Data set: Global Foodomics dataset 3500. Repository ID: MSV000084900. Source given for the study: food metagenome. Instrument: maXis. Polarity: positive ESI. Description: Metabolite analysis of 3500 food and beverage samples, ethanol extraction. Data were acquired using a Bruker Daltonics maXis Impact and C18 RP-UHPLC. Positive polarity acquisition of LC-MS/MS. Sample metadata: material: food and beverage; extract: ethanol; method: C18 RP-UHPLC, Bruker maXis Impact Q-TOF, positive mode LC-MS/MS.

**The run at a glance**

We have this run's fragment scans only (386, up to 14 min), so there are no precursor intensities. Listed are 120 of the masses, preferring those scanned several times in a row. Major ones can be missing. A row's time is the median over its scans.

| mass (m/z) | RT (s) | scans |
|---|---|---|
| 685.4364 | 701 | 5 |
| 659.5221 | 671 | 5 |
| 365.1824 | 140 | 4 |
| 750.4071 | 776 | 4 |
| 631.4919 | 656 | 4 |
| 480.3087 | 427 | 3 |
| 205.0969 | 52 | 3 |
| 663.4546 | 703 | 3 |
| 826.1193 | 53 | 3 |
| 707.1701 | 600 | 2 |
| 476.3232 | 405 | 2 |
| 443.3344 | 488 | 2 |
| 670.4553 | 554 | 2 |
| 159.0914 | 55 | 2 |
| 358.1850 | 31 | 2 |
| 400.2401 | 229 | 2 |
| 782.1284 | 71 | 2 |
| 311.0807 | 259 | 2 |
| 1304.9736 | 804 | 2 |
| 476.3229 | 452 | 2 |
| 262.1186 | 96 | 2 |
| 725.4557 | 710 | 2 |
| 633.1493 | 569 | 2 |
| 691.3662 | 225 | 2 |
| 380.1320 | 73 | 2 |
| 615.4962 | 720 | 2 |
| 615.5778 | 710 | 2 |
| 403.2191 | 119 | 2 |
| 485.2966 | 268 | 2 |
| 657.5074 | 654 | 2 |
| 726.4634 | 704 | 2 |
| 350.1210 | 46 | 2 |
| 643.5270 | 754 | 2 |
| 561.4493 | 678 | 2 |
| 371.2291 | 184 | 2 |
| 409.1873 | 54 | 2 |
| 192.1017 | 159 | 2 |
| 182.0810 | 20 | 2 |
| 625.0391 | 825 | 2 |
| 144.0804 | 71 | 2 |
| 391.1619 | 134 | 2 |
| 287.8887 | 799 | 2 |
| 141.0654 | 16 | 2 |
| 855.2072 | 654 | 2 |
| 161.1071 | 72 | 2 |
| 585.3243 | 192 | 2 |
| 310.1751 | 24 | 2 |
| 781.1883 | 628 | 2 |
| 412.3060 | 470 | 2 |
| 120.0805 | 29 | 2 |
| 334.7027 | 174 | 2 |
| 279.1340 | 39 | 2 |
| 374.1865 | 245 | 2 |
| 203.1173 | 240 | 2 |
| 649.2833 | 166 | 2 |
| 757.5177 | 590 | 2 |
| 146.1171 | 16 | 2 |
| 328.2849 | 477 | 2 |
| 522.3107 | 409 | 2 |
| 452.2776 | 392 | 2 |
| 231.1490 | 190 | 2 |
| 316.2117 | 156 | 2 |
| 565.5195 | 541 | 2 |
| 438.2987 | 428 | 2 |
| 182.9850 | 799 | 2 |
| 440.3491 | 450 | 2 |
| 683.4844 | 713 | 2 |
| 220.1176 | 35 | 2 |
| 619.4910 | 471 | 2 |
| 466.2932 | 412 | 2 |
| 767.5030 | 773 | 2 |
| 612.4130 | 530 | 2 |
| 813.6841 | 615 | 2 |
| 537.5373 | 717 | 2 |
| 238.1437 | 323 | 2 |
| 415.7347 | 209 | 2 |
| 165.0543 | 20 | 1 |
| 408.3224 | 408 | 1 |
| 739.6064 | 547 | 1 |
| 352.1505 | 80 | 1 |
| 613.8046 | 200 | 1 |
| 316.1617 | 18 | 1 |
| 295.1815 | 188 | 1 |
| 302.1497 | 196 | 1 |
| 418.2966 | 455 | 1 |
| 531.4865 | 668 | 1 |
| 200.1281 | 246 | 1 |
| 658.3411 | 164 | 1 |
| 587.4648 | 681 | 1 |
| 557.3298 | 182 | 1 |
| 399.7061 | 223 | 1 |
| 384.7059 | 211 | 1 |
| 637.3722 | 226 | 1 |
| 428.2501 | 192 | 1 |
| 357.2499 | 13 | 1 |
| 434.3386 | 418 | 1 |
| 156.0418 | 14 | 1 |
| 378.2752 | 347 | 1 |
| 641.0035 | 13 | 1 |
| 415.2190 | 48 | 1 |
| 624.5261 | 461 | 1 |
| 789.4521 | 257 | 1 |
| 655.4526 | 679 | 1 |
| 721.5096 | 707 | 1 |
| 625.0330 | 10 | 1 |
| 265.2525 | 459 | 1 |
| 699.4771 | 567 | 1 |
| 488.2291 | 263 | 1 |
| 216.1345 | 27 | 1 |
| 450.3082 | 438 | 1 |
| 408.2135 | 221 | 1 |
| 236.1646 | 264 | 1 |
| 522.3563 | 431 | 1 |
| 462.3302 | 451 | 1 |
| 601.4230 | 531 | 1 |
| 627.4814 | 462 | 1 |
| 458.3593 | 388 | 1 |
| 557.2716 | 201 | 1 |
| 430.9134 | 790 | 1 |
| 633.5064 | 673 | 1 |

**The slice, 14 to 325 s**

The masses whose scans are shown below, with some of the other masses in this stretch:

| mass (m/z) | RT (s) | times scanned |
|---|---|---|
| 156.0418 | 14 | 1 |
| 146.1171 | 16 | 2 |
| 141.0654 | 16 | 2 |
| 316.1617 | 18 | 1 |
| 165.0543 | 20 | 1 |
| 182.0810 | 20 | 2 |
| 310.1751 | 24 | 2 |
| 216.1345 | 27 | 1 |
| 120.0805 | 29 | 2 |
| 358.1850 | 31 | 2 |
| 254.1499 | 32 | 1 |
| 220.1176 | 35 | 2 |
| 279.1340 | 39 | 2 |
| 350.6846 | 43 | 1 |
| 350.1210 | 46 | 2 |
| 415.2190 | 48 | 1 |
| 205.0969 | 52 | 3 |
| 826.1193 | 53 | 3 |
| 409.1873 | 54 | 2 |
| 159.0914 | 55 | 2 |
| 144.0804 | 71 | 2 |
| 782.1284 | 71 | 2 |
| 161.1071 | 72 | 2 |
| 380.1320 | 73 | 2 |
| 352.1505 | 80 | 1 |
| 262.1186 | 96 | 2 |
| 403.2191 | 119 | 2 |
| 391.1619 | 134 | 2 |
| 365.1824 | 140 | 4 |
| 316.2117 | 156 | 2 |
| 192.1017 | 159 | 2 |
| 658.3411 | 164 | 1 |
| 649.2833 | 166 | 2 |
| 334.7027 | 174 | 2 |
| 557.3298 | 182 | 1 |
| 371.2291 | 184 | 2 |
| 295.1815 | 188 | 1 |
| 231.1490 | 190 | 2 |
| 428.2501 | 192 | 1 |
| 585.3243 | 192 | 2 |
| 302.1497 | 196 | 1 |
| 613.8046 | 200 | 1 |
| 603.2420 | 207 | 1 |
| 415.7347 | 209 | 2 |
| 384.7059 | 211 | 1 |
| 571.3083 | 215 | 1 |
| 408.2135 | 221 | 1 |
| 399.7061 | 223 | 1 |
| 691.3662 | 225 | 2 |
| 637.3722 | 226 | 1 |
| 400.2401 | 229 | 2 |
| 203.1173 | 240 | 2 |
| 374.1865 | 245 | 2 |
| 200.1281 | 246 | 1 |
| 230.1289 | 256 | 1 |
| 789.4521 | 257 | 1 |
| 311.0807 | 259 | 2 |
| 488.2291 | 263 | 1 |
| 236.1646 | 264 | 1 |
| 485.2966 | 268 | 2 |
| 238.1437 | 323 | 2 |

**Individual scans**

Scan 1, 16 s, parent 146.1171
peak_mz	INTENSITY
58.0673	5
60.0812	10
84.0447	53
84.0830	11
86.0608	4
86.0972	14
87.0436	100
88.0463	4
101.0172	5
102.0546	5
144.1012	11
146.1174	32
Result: Ion formula C7H16NO2+; adduct and structure open. Class: Organonitrogen compounds.
Peaks: 60.0812 C3H10N+ loss of C4H6O2; 84.0447 C4H6NO+; 86.0608 C4H8NO+ loss of C3H8O; 86.0972 C5H12N+ loss of C2H4O2; 87.0436 C4H7O2+ loss of C3H9N; 102.0546 C4H8NO2+ loss of C3H8; 146.1174 C7H16NO2+ precursor

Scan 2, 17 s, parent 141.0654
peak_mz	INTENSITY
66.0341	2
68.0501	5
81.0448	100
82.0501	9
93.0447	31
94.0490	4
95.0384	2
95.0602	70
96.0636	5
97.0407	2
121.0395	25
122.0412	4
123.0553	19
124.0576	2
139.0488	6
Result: Ion C6H9N2O2+, likely [M+H]+ of C6H8N2O2; structure open.
Peaks: 68.0501 C4H6N+ loss of C2H3NO2; 81.0448 C4H5N2+ loss of C2H4O2; 93.0447 C5H5N2+ loss of CH4O2; 95.0602 C5H7N2+ loss of CH2O2; 123.0553 C6H7N2O+ loss of H2O
Ranked candidates for C6H8N2O2 [M+H]+: imidazole propionate, O=C(O)CCc1c[nH]cn1 0.36; 1-hydroxy-3-(1H-imidazol-4-yl)propan-2-one, O=C(CO)Cc1c[nH]cn1 0.04; none of these 0.60

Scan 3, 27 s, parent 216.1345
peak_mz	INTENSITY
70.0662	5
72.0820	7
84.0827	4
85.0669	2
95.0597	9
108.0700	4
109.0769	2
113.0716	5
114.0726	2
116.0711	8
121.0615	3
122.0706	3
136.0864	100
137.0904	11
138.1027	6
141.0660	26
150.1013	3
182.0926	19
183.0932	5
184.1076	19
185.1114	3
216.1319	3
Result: Ion C9H18N3O3+, likely [M+H]+ of C9H17N3O3; structure open.
Peaks: 95.0597 C5H7N2+; 113.0716 C5H9N2O+; 116.0711 C5H10NO2+; 136.0864 C7H10N3+; 138.1027 C7H12N3+ loss of C2H6O3; 141.0660 C6H9N2O2+ loss of C3H9NO; 182.0926 C8H12N3O2+; 184.1076 C8H14N3O2+ loss of CH4O; 216.1319 C9H18N3O3+ precursor

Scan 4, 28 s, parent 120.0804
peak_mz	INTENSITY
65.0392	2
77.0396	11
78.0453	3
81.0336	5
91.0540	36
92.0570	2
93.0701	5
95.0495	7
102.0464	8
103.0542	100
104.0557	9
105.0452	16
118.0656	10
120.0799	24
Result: Ion formula C8H10N+; adduct and structure open. Possibly formed in the source.
Peaks: 91.0540 C7H7+ loss of CH3N; 93.0701 C7H9+ loss of HCN; 103.0542 C8H7+ loss of NH3; 120.0799 C8H10N+ precursor

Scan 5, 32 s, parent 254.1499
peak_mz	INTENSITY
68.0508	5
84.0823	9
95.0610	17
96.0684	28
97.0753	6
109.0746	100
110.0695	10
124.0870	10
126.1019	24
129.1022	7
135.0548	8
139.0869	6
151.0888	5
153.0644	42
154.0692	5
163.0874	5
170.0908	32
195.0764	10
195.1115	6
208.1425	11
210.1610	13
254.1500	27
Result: Tentative composition C12H20N3O3+. Another ion of the same compound would help confirm this.

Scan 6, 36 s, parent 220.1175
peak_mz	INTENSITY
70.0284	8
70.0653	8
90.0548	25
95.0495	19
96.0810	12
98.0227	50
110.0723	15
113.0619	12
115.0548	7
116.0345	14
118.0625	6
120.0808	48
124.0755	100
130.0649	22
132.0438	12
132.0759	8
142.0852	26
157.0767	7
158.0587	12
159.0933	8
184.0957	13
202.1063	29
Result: C9H17NO5, seen as [M+H]+; assigned to pantothenic acid, CC(C)(CO)C(O)C(=O)NCCC(=O)O. Class: Organooxygen compounds.
Peaks: 70.0284 C3H4NO+; 70.0653 C4H8N+; 90.0548 C3H8NO2+; 95.0495 C6H7O+; 96.0810 C6H10N+; 98.0227 C4H4NO2+; 116.0345 C4H6NO3+ (piece *C(=O)NCCC(=O)O); 120.0808 C8H10N+; 124.0755 C7H10NO+; 130.0649 C9H8N+; 132.0438 C8H6NO+; 142.0852 C7H12NO2+ loss of C2H6O3; 184.0957 C9H14NO3+ loss of 2 H2O; 202.1063 C9H16NO4+ loss of H2O
Ranked candidates for C9H17NO5 [M+H]+: pantothenic acid, CC(C)(CO)C(O)C(=O)NCCC(=O)O 0.90; none of these 0.10

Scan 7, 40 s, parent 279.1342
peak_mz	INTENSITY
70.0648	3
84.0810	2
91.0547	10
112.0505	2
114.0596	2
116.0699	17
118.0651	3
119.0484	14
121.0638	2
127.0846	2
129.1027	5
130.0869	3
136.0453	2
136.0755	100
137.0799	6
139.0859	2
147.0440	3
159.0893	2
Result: C14H18N2O4, [M+H]+: tyrosyl-proline or an isomer (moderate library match). NC(Cc1ccc(O)cc1)C(=O)N1CCCC1C(=O)O. Compound class: Organic acids and derivatives > Carboxylic acids and derivatives.
Peaks: 70.0648 C4H8N+; 91.0547 C7H7+; 116.0699 C5H10NO2+; 118.0651 C8H8N+; 119.0484 C8H7O+; 121.0638 C8H9O+; 136.0755 C8H10NO+; 147.0440 C9H7O2+

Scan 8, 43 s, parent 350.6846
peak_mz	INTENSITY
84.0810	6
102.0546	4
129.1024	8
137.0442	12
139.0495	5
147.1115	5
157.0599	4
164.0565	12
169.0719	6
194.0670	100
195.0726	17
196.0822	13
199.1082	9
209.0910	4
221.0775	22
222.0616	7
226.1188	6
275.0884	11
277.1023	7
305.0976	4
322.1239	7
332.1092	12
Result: Small ions: 139.0495 C6H7N2O2+, 129.1024 C6H13N2O+, 84.0810 C5H10N+.

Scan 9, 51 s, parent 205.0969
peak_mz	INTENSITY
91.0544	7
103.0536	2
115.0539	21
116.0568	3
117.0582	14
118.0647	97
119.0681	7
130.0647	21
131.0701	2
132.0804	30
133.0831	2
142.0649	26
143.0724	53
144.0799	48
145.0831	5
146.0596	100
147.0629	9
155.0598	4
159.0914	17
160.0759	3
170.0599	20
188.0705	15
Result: Level 2: Tryptophan | C11H12N2O2 | [M+H]+ | NC(Cc1c[nH]c2ccccc12)C(=O)O. Class: Organoheterocyclic compounds / Indoles and derivatives.
Peaks: 91.0544 C7H7+; 115.0539 C9H7+ loss of C2H6N2O2; 118.0647 C8H8N+ (piece *c1c[nH]c2ccccc12); 130.0647 C9H8N+ indolylmethyl (quinolinium); 132.0804 C9H10N+ (piece *Cc1c[nH]c2ccccc12); 142.0649 C10H8N+ loss of CH5NO2; 143.0724 C10H9N+•; 144.0799 C10H10N+ loss of CH3NO2; 146.0596 C9H8NO+ loss of C2H5NO; 159.0914 C10H11N2+ tryptophan immonium; 170.0599 C11H8NO+ loss of H2O + NH3; 188.0705 C11H10NO2+ loss of NH3

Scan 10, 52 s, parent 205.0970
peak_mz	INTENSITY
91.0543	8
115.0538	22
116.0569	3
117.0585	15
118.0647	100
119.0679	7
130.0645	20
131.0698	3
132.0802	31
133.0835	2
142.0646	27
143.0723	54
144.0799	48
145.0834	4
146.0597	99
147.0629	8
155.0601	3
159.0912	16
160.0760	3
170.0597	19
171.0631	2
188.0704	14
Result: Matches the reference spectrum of Tryptophan. Formula C11H12N2O2, ion [M+H]+, structure NC(Cc1c[nH]c2ccccc12)C(=O)O. Compound class: Indoles and derivatives.
Peaks: 91.0543 C7H7+; 115.0538 C9H7+ loss of C2H6N2O2; 118.0647 C8H8N+ (piece *c1c[nH]c2ccccc12); 130.0645 C9H8N+ indolylmethyl (quinolinium); 132.0802 C9H10N+ (piece *Cc1c[nH]c2ccccc12); 142.0646 C10H8N+ loss of CH5NO2; 143.0723 C10H9N+•; 144.0799 C10H10N+ loss of CH3NO2; 146.0597 C9H8NO+ loss of C2H5NO; 159.0912 C10H11N2+ tryptophan immonium; 170.0597 C11H8NO+ loss of H2O + NH3; 188.0704 C11H10NO2+ loss of NH3

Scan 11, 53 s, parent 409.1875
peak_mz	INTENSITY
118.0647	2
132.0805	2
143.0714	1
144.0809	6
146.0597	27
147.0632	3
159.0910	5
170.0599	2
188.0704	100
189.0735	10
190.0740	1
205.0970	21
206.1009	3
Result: Elutes with scan 9, and the two masses fit one molecule, C11H12N2O2, as [M+H]+ there and [2M+H]+ here. So this ion is probably C22H25N4O4+.
Peaks: 144.0809 C10H10N+; 146.0597 C9H8NO+; 159.0910 C10H11N2+; 188.0704 C11H10NO2+; 205.0970 C11H13N2O2+

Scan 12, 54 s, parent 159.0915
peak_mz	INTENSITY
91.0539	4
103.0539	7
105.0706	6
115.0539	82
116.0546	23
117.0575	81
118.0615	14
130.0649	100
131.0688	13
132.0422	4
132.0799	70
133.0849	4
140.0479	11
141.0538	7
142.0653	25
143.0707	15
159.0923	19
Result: Ion C10H11N2+, likely [M+H]+ of C10H10N2; structure open. Class: Indoles and derivatives.
Peaks: 91.0539 C7H7+ loss of C3H4N2; 103.0539 C8H7+ loss of C2H4N2; 105.0706 C8H9+ loss of C2H2N2; 115.0539 C9H7+ loss of CH4N2; 117.0575 C8H7N+•; 130.0649 C9H8N+ loss of CH3N; 132.0799 C9H10N+ loss of HCN; 142.0653 C10H8N+ loss of NH3; 159.0923 C10H11N2+ precursor
Ranked candidates for C10H10N2 [M+H]+: 1,2,3,4-tetrahydropyrrolo[2,3-b]indole, c1ccc2c3c([nH]c2c1)NCC3 0.39; 3-(aziridin-2-yl)-1H-indole, c1ccc2c(C3CN3)c[nH]c2c1 0.10; 2-(1H-indol-3-yl)ethanimine, N=CCc1c[nH]c2ccccc12 0.06; none of these 0.45

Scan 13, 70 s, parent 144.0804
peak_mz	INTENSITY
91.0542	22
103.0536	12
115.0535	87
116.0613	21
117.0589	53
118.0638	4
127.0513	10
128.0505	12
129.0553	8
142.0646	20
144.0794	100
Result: Ion formula C10H10N+; adduct and structure open. Class: Indoles and derivatives.
Peaks: 91.0542 C7H7+ loss of C3H3N; 103.0536 C8H7+ loss of C2H3N; 115.0535 C9H7+ loss of CH3N; 116.0613 C9H8+•; 144.0794 C10H10N+ precursor

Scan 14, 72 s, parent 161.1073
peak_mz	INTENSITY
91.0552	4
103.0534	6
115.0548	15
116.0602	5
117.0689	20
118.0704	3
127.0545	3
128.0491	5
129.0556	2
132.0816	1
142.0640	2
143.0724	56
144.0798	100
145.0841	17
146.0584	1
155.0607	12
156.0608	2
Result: [M+H]+ of C10H12N2, probably Tryptamine, NCCc1c[nH]c2ccccc12. Class: Indoles and derivatives.
Peaks: 103.0534 C8H7+ loss of C2H6N2; 115.0548 C9H7+ loss of CH6N2; 117.0689 C9H9+ loss of CH4N2; 143.0724 C10H9N+•; 144.0798 C10H10N+ loss of NH3
Ranked candidates for C10H12N2 [M+H]+: Tryptamine, NCCc1c[nH]c2ccccc12 0.83; none of these 0.17

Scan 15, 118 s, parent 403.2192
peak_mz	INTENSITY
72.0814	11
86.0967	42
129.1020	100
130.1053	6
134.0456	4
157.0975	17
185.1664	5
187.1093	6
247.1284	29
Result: Ion C17H31N4O7+, likely [M+H]+ of C17H30N4O7; structure open. Class: Polypeptides.
Peaks: 72.0814 C4H10N+; 86.0967 C5H12N+; 129.1020 C6H13N2O+; 157.0975 C7H13N2O2+; 247.1284 C10H19N2O5+
Ranked candidates for C17H30N4O7 [M+H]+: CC(C)CC(NC(=O)C(NC(=O)CN)C(C)C)C(=O)NC(CC(=O)O)C(=O)O (in silico) 0.18; CCC(C)C(NC(=O)C(NC(=O)CN)C(C)C)C(=O)NC(CC(=O)O)C(=O)O (in silico) 0.03; none of these 0.79

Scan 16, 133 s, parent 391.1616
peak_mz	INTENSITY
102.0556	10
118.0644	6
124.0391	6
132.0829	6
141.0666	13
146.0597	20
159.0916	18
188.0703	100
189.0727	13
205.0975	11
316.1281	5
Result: Ion C18H23N4O6+, likely [M+H]+ of C18H22N4O6; structure open. Class: Carboxylic acids and derivatives.
Peaks: 102.0556 C4H8NO2+; 118.0644 C8H8N+; 124.0391 C6H6NO2+; 146.0597 C9H8NO+; 159.0916 C10H11N2+; 188.0703 C11H10NO2+; 205.0975 C11H13N2O2+; 316.1281 C16H18N3O4+ loss of C2H5NO2

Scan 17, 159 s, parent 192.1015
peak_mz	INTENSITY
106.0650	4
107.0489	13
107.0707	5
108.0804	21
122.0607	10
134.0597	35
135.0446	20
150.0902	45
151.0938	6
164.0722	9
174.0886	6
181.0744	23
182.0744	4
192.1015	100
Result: Ion formula C11H14NO2+; adduct and structure open. Class: Pyridines and derivatives.
Peaks: 106.0650 C7H8N+ loss of C4H6O2; 107.0489 C7H7O+ loss of C4H7NO; 108.0804 C7H10N+ loss of C4H4O2; 122.0607 C7H8NO+ loss of C4H6O; 134.0597 C8H8NO+ loss of C3H6O; 135.0446 C8H7O2+ loss of C3H7N; 150.0902 C9H12NO+ loss of C2H2O; 192.1015 C11H14NO2+ precursor

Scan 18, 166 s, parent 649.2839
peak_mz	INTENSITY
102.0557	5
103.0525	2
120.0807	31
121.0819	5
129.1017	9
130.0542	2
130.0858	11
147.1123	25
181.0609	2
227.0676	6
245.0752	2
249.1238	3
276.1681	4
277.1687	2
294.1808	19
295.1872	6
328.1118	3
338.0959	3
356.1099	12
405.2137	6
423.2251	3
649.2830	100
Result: Ion C29H41N6O11+, likely [M+H]+ of C29H40N6O11; structure open.
Peaks: 102.0557 C4H8NO2+; 120.0807 C8H10N+; 129.1017 C6H13N2O+; 130.0858 C6H12NO2+; 147.1123 C6H15N2O2+; 181.0609 C8H9N2O3+; 227.0676 C10H7N6O+; 249.1238 C13H17N2O3+; 277.1687 C19H21N2+; 294.1808 C15H24N3O3+; 405.2137 C20H29N4O5+; 649.2830 C29H41N6O11+ precursor
Ranked candidates for C29H40N6O11 [M+H]+: NCCCCC(NC(=O)C(Cc1ccccc1)NC(=O)C(CCC(=O)O)NC(=O)C(CC(=O)O)NC(=O)C1CCC(=O)N1)C(=O)O (in silico) 0.22; none of these 0.78

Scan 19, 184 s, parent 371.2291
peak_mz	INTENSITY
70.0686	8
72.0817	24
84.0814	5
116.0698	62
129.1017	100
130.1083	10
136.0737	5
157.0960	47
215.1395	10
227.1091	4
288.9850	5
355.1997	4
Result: Ion C17H31N4O5+, likely [M+H]+ of C17H30N4O5; structure open.
Peaks: 84.0814 C5H10N+; 116.0698 C5H10NO2+; 129.1017 C6H13N2O+; 157.0960 C7H13N2O2+; 215.1395 C10H19N2O3+
Ranked candidates for C17H30N4O5 [M+H]+: CC(C)C(NC(=O)CN)C(=O)NC(C(=O)N1CCCC1C(=O)O)C(C)C (in silico) 0.18; none of these 0.82

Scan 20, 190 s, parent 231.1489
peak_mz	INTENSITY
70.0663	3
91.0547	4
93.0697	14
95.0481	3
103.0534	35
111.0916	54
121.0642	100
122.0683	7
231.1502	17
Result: Ion formula C14H19N2O+; adduct and structure open.
Peaks: 91.0547 C7H7+; 93.0697 C7H9+; 103.0534 C8H7+; 111.0916 C6H11N2+; 121.0642 C8H9O+; 231.1502 C14H19N2O+ precursor

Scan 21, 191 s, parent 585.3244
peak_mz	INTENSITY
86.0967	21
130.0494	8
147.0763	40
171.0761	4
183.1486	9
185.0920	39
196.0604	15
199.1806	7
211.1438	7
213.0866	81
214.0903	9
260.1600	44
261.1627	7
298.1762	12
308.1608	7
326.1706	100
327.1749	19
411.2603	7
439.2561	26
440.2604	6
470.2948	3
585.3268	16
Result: Ion C26H45N6O9+, likely [M+H]+ of C26H44N6O9; structure open. Class: Polypeptides.
Peaks: 86.0967 C5H12N+; 130.0494 C5H8NO3+; 147.0763 C5H11N2O3+; 183.1486 C10H19N2O+; 185.0920 C8H13N2O3+; 199.1806 C11H23N2O+; 211.1438 C11H19N2O2+; 260.1600 C11H22N3O4+; 298.1762 C14H24N3O4+; 308.1608 C15H22N3O4+; 326.1706 C15H24N3O5+; 439.2561 C21H35N4O6+; 585.3268 C26H45N6O9+ precursor

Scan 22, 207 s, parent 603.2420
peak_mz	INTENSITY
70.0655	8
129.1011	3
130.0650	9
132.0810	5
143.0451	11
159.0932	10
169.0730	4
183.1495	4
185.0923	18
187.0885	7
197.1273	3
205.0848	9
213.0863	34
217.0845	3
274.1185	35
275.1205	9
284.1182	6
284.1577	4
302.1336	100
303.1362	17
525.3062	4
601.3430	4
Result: Small ions: 130.0650 C9H8N+, 70.0655 C4H8N+.

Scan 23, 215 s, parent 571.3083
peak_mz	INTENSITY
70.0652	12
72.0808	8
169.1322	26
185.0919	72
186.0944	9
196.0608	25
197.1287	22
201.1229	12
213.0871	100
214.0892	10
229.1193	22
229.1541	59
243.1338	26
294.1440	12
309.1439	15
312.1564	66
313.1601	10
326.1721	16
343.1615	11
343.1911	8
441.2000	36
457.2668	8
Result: Small ions: 72.0808 C4H10N+, 70.0652 C4H8N+.

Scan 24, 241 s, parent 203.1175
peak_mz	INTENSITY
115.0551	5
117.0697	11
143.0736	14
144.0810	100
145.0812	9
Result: C12H14N2O, seen as [M+H]+; assigned to N-Acetyltryptamine, CC(=O)NCCc1c[nH]c2ccccc12. Class: Indoles and derivatives.
Peaks: 117.0697 C9H9+ loss of C3H6N2O; 143.0736 C10H9N+•; 144.0810 C10H10N+ (piece *CCc1c[nH]c2ccccc12)
Ranked candidates for C12H14N2O [M+H]+: N-Acetyltryptamine, CC(=O)NCCc1c[nH]c2ccccc12 0.94; none of these 0.06

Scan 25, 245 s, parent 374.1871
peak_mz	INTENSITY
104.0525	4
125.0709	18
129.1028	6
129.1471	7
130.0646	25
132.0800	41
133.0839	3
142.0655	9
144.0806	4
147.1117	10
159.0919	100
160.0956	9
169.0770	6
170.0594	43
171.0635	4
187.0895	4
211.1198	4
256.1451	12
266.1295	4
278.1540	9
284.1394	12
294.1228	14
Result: Small ions: 147.1117 C6H15N2O2+, 142.0655 C10H8N+, 132.0800 C9H10N+, 130.0646 C9H8N+, 129.1028 C6H13N2O+, 125.0709 C6H9N2O+.

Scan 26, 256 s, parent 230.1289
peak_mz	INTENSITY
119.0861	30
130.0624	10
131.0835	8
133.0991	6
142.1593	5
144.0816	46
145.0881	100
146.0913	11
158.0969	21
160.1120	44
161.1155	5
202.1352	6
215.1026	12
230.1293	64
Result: Small ions: 160.1120 C11H14N+, 158.0969 C11H12N+, 142.1593 C9H20N+, 119.0861 C9H11+.

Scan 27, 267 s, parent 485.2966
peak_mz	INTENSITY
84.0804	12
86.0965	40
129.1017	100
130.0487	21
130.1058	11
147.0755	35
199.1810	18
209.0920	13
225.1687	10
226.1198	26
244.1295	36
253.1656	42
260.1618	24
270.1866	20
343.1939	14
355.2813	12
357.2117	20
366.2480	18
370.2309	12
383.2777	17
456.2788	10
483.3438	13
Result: Small ions: 147.0755 C5H11N2O3+, 86.0965 C5H12N+, 84.0804 C5H10N+.

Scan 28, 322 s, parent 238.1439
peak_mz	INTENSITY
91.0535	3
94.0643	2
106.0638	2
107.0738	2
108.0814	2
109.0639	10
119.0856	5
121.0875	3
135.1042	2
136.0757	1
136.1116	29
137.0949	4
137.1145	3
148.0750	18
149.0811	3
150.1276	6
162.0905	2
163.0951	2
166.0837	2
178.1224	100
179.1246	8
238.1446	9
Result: Ion C13H20NO3+, likely [M+H]+ of C13H19NO3; structure open.
Peaks: 109.0639 C7H9O+; 119.0856 C9H11+; 136.1116 C9H14N+; 148.0750 C9H10NO+ loss of C4H10O2; 150.1276 C10H16N+ loss of C3H4O3; 178.1224 C11H16NO+ loss of C2H4O2; 238.1446 C13H20NO3+ precursor

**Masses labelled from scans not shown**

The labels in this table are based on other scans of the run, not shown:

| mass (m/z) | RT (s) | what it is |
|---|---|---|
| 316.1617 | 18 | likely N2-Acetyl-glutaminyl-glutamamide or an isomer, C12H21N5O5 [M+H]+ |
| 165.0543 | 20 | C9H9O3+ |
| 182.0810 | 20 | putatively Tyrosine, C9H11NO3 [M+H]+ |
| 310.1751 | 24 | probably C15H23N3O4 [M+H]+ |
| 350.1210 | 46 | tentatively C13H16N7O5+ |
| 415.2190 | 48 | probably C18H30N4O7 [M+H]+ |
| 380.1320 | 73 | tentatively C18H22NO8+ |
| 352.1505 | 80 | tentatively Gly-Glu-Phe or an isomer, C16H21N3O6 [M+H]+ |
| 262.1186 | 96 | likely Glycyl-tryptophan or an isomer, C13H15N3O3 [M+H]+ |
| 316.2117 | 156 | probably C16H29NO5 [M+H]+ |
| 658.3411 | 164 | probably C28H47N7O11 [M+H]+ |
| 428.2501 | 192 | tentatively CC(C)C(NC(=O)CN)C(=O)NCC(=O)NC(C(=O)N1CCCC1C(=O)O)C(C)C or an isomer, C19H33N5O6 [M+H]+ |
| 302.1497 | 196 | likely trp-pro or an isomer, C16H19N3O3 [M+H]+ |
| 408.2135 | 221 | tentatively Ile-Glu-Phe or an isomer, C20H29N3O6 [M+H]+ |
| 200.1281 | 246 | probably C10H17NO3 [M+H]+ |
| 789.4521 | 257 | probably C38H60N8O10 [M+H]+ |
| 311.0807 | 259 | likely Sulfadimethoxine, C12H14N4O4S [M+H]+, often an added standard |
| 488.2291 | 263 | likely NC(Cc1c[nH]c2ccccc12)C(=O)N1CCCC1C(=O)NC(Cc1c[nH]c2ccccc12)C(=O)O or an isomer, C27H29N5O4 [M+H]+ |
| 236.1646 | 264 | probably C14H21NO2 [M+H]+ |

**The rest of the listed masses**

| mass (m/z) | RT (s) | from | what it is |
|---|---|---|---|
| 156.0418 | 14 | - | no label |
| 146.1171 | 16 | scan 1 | C7H16NO2+ |
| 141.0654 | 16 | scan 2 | probably C6H8N2O2 [M+H]+ |
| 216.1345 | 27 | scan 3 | probably C9H17N3O3 [M+H]+ |
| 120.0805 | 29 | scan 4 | C8H10N+ |
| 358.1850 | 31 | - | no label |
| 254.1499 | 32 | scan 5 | tentatively C12H20N3O3+ |
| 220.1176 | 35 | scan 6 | pantothenic acid, C9H17NO5 [M+H]+ |
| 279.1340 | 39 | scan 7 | tentatively tyrosyl-proline or an isomer, C14H18N2O4 [M+H]+ |
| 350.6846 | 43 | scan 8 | no label |
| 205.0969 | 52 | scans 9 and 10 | putatively Tryptophan, C11H12N2O2 [M+H]+ |
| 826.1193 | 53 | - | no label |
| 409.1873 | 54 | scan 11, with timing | probably [2M+H]+ of the molecule that gives 205.0969 (putatively Tryptophan) |
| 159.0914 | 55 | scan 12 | probably C10H10N2 [M+H]+ |
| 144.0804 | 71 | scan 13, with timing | probably [M+H-NH3]+ of the molecule that gives 161.1071 (likely Tryptamine) |
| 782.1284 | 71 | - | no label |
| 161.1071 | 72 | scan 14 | likely Tryptamine, C10H12N2 [M+H]+ |
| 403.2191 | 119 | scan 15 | probably C17H30N4O7 [M+H]+ |
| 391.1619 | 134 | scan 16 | probably C18H22N4O6 [M+H]+ |
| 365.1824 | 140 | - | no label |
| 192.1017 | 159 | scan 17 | C11H14NO2+ |
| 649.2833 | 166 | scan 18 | probably C29H40N6O11 [M+H]+ |
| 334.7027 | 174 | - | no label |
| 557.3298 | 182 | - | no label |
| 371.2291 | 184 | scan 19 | probably C17H30N4O5 [M+H]+ |
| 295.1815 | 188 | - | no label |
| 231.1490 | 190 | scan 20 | C14H19N2O+ |
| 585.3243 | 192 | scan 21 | probably C26H44N6O9 [M+H]+ |
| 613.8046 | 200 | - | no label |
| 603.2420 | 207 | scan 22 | no label |
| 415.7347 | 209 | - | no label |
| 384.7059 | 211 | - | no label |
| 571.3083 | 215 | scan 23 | no label |
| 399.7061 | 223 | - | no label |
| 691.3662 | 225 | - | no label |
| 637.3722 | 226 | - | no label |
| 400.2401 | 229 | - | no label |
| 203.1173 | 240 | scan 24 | N-Acetyltryptamine, C12H14N2O [M+H]+ |
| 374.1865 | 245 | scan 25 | no label |
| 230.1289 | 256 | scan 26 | no label |
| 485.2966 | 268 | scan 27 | no label |
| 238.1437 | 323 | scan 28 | probably C13H19NO3 [M+H]+ |

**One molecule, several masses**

- At 52 s, 2 masses probably come from one molecule, putatively Tryptophan (C11H12N2O2): 205.0969 [M+H]+ and 409.1873 [2M+H]+.
- At 72 s, 2 masses probably come from one molecule, likely Tryptamine (C10H12N2): 161.1071 [M+H]+ and 144.0804 [M+H-NH3]+.